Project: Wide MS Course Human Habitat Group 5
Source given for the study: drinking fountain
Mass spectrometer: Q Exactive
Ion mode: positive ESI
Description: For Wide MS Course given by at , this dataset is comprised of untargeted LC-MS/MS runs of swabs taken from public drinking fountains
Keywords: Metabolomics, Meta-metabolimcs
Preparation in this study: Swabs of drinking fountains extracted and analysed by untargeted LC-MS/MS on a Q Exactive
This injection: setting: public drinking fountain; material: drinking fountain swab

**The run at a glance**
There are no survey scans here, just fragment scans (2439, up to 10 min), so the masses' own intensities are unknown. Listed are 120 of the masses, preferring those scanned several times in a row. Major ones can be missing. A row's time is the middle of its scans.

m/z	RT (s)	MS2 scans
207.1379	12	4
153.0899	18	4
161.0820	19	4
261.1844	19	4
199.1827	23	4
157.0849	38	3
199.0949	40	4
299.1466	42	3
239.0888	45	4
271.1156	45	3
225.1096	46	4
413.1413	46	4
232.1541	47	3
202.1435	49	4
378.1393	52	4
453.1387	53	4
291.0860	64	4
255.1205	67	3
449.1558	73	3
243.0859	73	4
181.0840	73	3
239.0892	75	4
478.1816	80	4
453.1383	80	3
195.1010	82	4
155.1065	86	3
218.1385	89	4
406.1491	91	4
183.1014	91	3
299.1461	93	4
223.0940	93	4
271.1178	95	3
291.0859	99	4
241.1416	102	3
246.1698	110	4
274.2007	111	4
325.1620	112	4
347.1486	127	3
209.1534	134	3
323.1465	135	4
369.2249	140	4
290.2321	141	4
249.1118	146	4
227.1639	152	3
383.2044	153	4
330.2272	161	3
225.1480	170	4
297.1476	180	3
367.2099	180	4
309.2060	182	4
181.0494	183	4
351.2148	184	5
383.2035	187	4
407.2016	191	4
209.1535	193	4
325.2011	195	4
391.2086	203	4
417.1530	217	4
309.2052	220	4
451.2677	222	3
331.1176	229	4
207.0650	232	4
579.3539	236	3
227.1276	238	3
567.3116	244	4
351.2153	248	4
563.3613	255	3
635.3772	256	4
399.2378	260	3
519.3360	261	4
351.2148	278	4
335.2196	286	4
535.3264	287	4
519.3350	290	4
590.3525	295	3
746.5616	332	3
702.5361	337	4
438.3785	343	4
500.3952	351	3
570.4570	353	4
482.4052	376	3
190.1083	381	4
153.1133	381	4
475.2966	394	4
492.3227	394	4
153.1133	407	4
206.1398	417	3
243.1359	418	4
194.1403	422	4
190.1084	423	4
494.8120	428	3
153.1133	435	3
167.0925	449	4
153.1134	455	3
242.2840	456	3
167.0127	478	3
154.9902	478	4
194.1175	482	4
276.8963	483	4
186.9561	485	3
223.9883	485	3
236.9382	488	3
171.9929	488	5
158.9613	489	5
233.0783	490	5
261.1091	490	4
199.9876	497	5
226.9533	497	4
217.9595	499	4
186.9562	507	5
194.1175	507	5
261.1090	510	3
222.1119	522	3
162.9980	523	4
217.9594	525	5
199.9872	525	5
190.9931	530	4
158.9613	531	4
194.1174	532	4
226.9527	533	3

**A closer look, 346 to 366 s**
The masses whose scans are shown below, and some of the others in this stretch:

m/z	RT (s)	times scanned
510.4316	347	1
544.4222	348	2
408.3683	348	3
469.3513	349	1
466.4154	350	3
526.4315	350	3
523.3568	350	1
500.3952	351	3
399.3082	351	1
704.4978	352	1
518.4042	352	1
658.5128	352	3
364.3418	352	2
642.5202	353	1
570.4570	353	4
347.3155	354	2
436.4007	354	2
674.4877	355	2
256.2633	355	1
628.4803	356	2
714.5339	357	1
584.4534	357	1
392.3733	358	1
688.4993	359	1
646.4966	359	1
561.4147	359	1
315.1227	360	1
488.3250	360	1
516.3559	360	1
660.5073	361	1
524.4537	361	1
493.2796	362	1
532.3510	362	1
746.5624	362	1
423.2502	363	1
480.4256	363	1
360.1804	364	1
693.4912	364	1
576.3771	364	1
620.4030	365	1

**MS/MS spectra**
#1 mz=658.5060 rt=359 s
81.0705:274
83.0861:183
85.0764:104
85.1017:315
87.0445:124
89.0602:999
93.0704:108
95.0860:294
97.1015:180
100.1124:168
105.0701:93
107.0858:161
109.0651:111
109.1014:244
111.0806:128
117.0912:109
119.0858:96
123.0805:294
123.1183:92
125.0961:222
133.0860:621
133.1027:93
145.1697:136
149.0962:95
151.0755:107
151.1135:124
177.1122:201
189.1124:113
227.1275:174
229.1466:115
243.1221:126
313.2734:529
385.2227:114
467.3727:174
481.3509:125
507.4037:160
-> Tentative composition C40H68NO6+.
Fragment ions:
81.0705 C6H9+
83.0861 C6H11+
85.1017 C6H13+
87.0445 C4H7O2+
93.0704 C7H9+
95.0860 C7H11+
97.1015 C7H13+
105.0701 C8H9+
107.0858 C8H11+
109.0651 C7H9O+
109.1014 C8H13+
111.0806 C7H11O+
117.0912 C6H13O2+
119.0858 C9H11+
151.0755 C9H11O2+
189.1124 C9H17O4+
227.1275 C12H19O4+
229.1466 C15H19NO+•
243.1221 C12H19O5+
313.2734 C19H37O3+
467.3727 C28H51O5+
481.3509 C28H49O6+
507.4037 C31H55O5+

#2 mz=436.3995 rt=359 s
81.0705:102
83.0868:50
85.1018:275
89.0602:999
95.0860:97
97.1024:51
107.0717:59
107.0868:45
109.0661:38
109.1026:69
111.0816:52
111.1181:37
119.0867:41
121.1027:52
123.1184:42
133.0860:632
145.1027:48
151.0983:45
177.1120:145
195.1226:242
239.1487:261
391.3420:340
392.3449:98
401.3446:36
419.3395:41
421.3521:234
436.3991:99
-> C24H54NO5+; most likely C24H50O5 as [M+NH4]+. No structure assigned.
Structure candidates for C24H50O5 [M+NH4]+, most likely first:
2-[2-[2-(2-hexadecoxyethoxy)ethoxy]ethoxy]ethanol, CCCCCCCCCCCCCCCCOCCOCCOCCOCCO, p=0.50
not listed, p=0.50
Fragment ions:
81.0705 C6H9+
85.1018 C6H13+
95.0860 C7H11+
195.1226 C8H19O5+
391.3420 C22H47O5+
436.3991 C24H54NO5+ precursor

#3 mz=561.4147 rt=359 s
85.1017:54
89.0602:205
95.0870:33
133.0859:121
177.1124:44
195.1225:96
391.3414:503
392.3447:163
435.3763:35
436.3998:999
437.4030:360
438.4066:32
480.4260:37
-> By mass alone: 89.0602 C4H9O2+, 85.1017 C6H13+. Often a marker: 89.0602 (polyethylene glycol unit); isomers are possible.

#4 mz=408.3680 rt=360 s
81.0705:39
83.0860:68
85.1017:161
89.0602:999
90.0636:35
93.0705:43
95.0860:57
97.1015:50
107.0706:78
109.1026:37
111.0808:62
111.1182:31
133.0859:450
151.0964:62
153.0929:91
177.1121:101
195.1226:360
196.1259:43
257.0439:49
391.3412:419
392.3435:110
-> [M+NH4]+ of C22H46O5; a weak lead is 2-[2-[2-(2-tetradecoxyethoxy)ethoxy]ethoxy]ethanol, CCCCCCCCCCCCCCOCCOCCOCCOCCO or something close to it.
Fragment ions:
83.0860 C6H11+
85.1017 C6H13+
93.0705 C7H9+
95.0860 C7H11+
97.1015 C7H13+
107.0706 C4H11O3+
111.0808 C7H11O+
151.0964 C6H15O4+
195.1226 C8H19O5+
391.3412 C22H47O5+

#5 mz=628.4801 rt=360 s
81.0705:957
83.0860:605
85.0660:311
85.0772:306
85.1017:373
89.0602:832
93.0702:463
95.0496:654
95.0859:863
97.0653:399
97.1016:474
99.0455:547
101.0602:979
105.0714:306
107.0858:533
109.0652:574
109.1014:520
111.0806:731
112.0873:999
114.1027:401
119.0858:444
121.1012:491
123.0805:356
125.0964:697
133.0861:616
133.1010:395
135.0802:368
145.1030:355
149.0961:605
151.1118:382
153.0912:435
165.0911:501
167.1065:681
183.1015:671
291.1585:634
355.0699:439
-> Tentative composition C35H66NO8+.
Fragment ions:
81.0705 C6H9+
83.0860 C6H11+
85.1017 C6H13+
93.0702 C7H9+
95.0496 C6H7O+
95.0859 C7H11+
97.0653 C6H9O+
97.1016 C7H13+
101.0602 C5H9O2+
107.0858 C8H11+
109.0652 C7H9O+
109.1014 C8H13+
111.0806 C7H11O+
119.0858 C9H11+
151.1118 C10H15O+
165.0911 C10H13O2+
167.1065 C10H15O2+
183.1015 C10H15O3+
291.1585 C17H23O4+

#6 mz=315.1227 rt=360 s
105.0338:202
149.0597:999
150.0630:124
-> Tentatively Diethylene glycol dibenzoate, O=C(OCCOCCOC(=O)c1ccccc1)c1ccccc1 (C18H18O5, [M+H]+).
Structure candidates for C18H18O5 [M+H]+, most likely first:
Diethylene glycol dibenzoate, O=C(OCCOCCOC(=O)c1ccccc1)c1ccccc1, p=0.57
not listed, p=0.43
Fragment ions:
105.0338 C7H5O+
149.0597 C9H9O2+

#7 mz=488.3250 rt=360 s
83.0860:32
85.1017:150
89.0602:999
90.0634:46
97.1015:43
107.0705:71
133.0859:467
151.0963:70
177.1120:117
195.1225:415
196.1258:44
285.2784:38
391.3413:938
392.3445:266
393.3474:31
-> Likely CCCCCCCCCCCCCCOCCOCCOCCOCCOS(=O)(=O)O or a close isomer (C22H46O8S, [M+NH4]+). Likely class: Organic sulfuric acids and derivatives.
Fragment ions:
85.1017 C6H13+
89.0602 C4H9O2+
97.1015 C7H13+
107.0705 C4H11O3+
151.0963 C6H15O4+
177.1120 C8H17O4+
195.1225 C8H19O5+
391.3413 C22H47O5+

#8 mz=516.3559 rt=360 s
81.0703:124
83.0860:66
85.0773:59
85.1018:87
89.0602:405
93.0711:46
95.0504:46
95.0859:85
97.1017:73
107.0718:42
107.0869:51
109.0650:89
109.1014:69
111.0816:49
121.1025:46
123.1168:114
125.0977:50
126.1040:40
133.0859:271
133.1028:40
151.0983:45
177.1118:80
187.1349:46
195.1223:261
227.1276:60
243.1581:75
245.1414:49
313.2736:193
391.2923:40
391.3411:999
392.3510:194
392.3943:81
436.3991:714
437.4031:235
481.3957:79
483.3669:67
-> Tentative composition C24H54NO8S+. This spectrum alone may not be enough to confirm it.
Fragment ions:
81.0703 C6H9+
83.0860 C6H11+
85.1018 C6H13+
89.0602 C4H9O2+
95.0859 C7H11+
97.1017 C7H13+
109.0650 C7H9O+
109.1014 C8H13+
123.1168 C9H15+
177.1118 C8H17O4+
195.1223 C8H19O5+
227.1276 C12H19O4+
243.1581 C13H23O4+
391.3411 C22H47O5+

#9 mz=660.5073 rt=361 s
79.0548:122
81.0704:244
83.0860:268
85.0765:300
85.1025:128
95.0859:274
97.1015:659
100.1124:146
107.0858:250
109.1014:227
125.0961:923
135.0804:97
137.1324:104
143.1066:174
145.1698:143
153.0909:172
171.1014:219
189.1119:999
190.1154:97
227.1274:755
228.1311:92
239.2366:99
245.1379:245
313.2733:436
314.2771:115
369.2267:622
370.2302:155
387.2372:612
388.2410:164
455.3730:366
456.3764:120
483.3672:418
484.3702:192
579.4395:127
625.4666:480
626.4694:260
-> By mass alone: 145.1698 C8H21N2+, 137.1324 C10H17+, 109.1014 C8H13+, 107.0858 C8H11+, 100.1124 C6H14N+, 97.1015 C7H13+, 95.0859 C7H11+, 85.0765 C4H9N2+, 83.0860 C6H11+, 81.0704 C6H9+, 79.0548 C6H7+.

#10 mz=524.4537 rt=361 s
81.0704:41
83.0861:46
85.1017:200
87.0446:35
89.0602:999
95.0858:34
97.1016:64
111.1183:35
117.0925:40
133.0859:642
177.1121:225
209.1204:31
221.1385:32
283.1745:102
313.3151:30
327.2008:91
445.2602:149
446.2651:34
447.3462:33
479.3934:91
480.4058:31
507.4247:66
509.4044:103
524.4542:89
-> C28H62NO7+; most likely C28H58O7 as [M+NH4]+. No structure assigned.
Structure candidates for C28H58O7 [M+NH4]+, most likely first:
CCCCCCCCCCCCCCCCOCCOCCOCCOCCOCCOCCO, p=0.50
not listed, p=0.50
Fragment ions:
81.0704 C6H9+
83.0861 C6H11+
85.1017 C6H13+
97.1016 C7H13+
283.1745 C12H27O7+
479.3934 C26H55O7+
507.4247 C28H59O7+
524.4542 C28H62NO7+ precursor

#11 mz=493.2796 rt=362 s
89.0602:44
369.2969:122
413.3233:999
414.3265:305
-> Appears at about the same time as scan 7, and together they fit one molecule, C22H46O8S, as [M+NH4]+ there and [M+Na]+ here. Likely CCCCCCCCCCCCCCOCCOCCOCCOCCOS(=O)(=O)O or a close isomer (C22H46O8S, [M+Na]+).
Fragment ions:
89.0602 C4H9O2+
369.2969 C20H42NaO4+
413.3233 C22H46NaO5+

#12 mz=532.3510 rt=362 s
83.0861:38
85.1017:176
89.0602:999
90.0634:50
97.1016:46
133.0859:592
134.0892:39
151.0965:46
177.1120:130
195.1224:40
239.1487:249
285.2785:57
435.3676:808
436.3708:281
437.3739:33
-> [M+NH4]+ of C24H50O9S; a weak lead is CCCCCCCCCCCCCCOCCOCCOCCOCCOCCOS(=O)(=O)O or something close to it.
Fragment ions:
85.1017 C6H13+
89.0602 C4H9O2+
97.1016 C7H13+
151.0965 C6H15O4+
177.1120 C8H17O4+
239.1487 C10H23O6+
285.2785 C18H37O2+
435.3676 C24H51O6+

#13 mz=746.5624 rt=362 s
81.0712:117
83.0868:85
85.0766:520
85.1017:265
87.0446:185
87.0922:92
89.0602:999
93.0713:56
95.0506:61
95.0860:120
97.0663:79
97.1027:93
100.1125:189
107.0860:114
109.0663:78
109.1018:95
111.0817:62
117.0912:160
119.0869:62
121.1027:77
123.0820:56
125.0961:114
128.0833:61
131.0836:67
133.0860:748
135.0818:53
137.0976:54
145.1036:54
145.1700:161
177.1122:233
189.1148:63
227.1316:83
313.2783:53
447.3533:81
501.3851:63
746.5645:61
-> C37H80NO13+; most likely C37H76O13 as [M+NH4]+. No structure assigned. This scan alone may not settle the call.
Structure candidates for C37H76O13 [M+NH4]+, most likely first:
CCCCCCCCCCCCCOCCOCCOCCOCCOCCOCCOCCOCCOCCOCCOCCOCCO, p=0.13
not listed, p=0.87
Fragment ions:
85.1017 C6H13+
87.0446 C4H7O2+
89.0602 C4H9O2+
95.0860 C7H11+
107.0860 C8H11+
109.1018 C8H13+
117.0912 C6H13O2+
177.1122 C8H17O4+
746.5645 C37H80NO13+ precursor

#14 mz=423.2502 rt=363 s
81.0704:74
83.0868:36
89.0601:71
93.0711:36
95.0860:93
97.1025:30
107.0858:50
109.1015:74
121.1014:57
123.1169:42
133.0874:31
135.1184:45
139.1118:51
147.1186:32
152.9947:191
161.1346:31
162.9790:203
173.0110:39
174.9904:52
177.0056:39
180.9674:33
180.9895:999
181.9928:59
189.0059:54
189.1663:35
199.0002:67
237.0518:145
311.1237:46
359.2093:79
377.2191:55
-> Tentative composition C20H40O7P+.
Structure candidates for C20H39O7P [M+H]+, most likely first:
dibutyl 2-dibutoxyphosphorylbutanedioate, CCCCOC(=O)CC(C(=O)OCCCC)P(=O)(OCCCC)OCCCC, p=0.36
not listed, p=0.64
Fragment ions:
81.0704 C6H9+
89.0601 C4H9O2+
95.0860 C7H11+
107.0858 C8H11+
109.1015 C8H13+
123.1169 C9H15+
139.1118 C9H15O+
152.9947 C3H6O5P+
162.9790 C4H4O5P+
180.9895 C4H6O6P+
199.0002 C4H8O7P+
237.0518 C8H14O6P+

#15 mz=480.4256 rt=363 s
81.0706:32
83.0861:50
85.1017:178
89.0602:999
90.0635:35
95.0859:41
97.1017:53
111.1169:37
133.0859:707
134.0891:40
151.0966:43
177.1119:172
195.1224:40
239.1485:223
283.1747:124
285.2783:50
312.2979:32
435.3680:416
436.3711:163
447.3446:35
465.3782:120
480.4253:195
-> [M+NH4]+ of C26H54O6; a weak lead is 2-[2-[2-[2-(2-hexadecoxyethoxy)ethoxy]ethoxy]ethoxy]ethanol, CCCCCCCCCCCCCCCCOCCOCCOCCOCCOCCO or something close to it.
Fragment ions:
83.0861 C6H11+
85.1017 C6H13+
95.0859 C7H11+
97.1017 C7H13+
151.0966 C6H15O4+
239.1485 C10H23O6+
435.3680 C24H51O6+
480.4253 C26H58NO6+ precursor

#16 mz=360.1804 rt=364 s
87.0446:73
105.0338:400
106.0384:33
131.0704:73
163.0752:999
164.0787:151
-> Likely Di(propylene glycol) dibenzoate, CC(COCC(C)OC(=O)c1ccccc1)OC(=O)c1ccccc1 or a close isomer (C20H22O5, [M+NH4]+). Likely class: Benzene and substituted derivatives.
Structure candidates for C20H22O5 [M+NH4]+, most likely first:
Di(propylene glycol) dibenzoate, CC(COCC(C)OC(=O)c1ccccc1)OC(=O)c1ccccc1, p=0.31
2-(2-benzoyloxypropoxy)propyl benzoate, CC(COC(=O)c1ccccc1)OCC(C)OC(=O)c1ccccc1, p=0.14
2-(1-benzoyloxypropan-2-yloxy)propyl benzoate, CC(COC(=O)c1ccccc1)OC(C)COC(=O)c1ccccc1, p=0.06
3-(3-benzoyloxypropoxy)propyl benzoate, O=C(OCCCOCCCOC(=O)c1ccccc1)c1ccccc1, p=0.04
not listed, p=0.45
Fragment ions:
87.0446 C4H7O2+
105.0338 C7H5O+
131.0704 C6H11O3+
163.0752 C10H11O2+

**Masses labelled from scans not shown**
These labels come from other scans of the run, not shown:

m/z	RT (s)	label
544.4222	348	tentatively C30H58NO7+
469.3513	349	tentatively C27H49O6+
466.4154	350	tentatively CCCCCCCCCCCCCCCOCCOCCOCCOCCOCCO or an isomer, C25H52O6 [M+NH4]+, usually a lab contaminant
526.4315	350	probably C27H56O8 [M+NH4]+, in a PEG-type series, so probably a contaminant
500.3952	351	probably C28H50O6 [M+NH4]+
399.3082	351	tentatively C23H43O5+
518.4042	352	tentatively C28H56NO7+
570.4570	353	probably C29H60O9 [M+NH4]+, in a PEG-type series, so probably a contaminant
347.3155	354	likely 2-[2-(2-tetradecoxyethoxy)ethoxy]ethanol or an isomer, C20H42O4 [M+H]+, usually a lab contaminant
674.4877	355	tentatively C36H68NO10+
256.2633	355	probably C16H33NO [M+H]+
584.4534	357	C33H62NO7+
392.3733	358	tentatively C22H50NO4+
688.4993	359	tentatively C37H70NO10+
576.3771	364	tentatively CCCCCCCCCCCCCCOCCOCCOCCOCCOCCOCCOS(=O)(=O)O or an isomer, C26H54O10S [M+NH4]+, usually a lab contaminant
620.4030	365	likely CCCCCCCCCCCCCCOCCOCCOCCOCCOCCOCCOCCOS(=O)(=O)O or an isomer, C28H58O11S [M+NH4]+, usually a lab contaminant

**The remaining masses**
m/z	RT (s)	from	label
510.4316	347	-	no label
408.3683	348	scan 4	tentatively 2-[2-[2-(2-tetradecoxyethoxy)ethoxy]ethoxy]ethanol or an isomer, C22H46O5 [M+NH4]+, usually a lab contaminant
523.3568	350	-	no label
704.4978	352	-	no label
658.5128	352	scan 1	tentatively C40H68NO6+
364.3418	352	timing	probably [M+NH4]+ of the molecule that gives 347.3155 (likely 2-[2-(2-tetradecoxyethoxy)ethoxy]ethanol or an isomer), usually a lab contaminant
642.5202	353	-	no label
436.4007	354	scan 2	probably C24H50O5 [M+NH4]+
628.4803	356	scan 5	tentatively C35H66NO8+
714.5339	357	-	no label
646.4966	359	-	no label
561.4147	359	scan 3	no label
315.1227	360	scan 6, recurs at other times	tentatively Diethylene glycol dibenzoate, C18H18O5 [M+H]+, usually a lab contaminant (perhaps background, or a peak's tail)
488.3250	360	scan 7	likely CCCCCCCCCCCCCCOCCOCCOCCOCCOS(=O)(=O)O or an isomer, C22H46O8S [M+NH4]+, usually a lab contaminant
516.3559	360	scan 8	tentatively C24H54NO8S+
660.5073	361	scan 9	no label
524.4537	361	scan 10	probably C28H58O7 [M+NH4]+
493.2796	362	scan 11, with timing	probably [M+Na]+ of the molecule that gives 488.3250 (likely CCCCCCCCCCCCCCOCCOCCOCCOCCOS(=O)(=O)O or an isomer), usually a lab contaminant
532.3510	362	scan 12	tentatively CCCCCCCCCCCCCCOCCOCCOCCOCCOCCOS(=O)(=O)O or an isomer, C24H50O9S [M+NH4]+, usually a lab contaminant
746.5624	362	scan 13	probably C37H76O13 [M+NH4]+
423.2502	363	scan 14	tentatively C20H40O7P+
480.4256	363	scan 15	tentatively 2-[2-[2-[2-(2-hexadecoxyethoxy)ethoxy]ethoxy]ethoxy]ethanol or an isomer, C26H54O6 [M+NH4]+, usually a lab contaminant
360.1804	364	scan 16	likely Di(propylene glycol) dibenzoate or an isomer, C20H22O5 [M+NH4]+, usually a lab contaminant
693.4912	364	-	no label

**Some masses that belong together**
- At 354 s, 2 masses probably come from one molecule, likely 2-[2-(2-tetradecoxyethoxy)ethoxy]ethanol or an isomer (C20H42O4), usually a lab contaminant: 347.3155 [M+H]+ and 364.3418 [M+NH4]+.
- At 360 s, 2 masses probably come from one molecule, likely CCCCCCCCCCCCCCOCCOCCOCCOCCOS(=O)(=O)O or an isomer (C22H46O8S), usually a lab contaminant: 488.3250 [M+NH4]+ and 493.2796 [M+Na]+.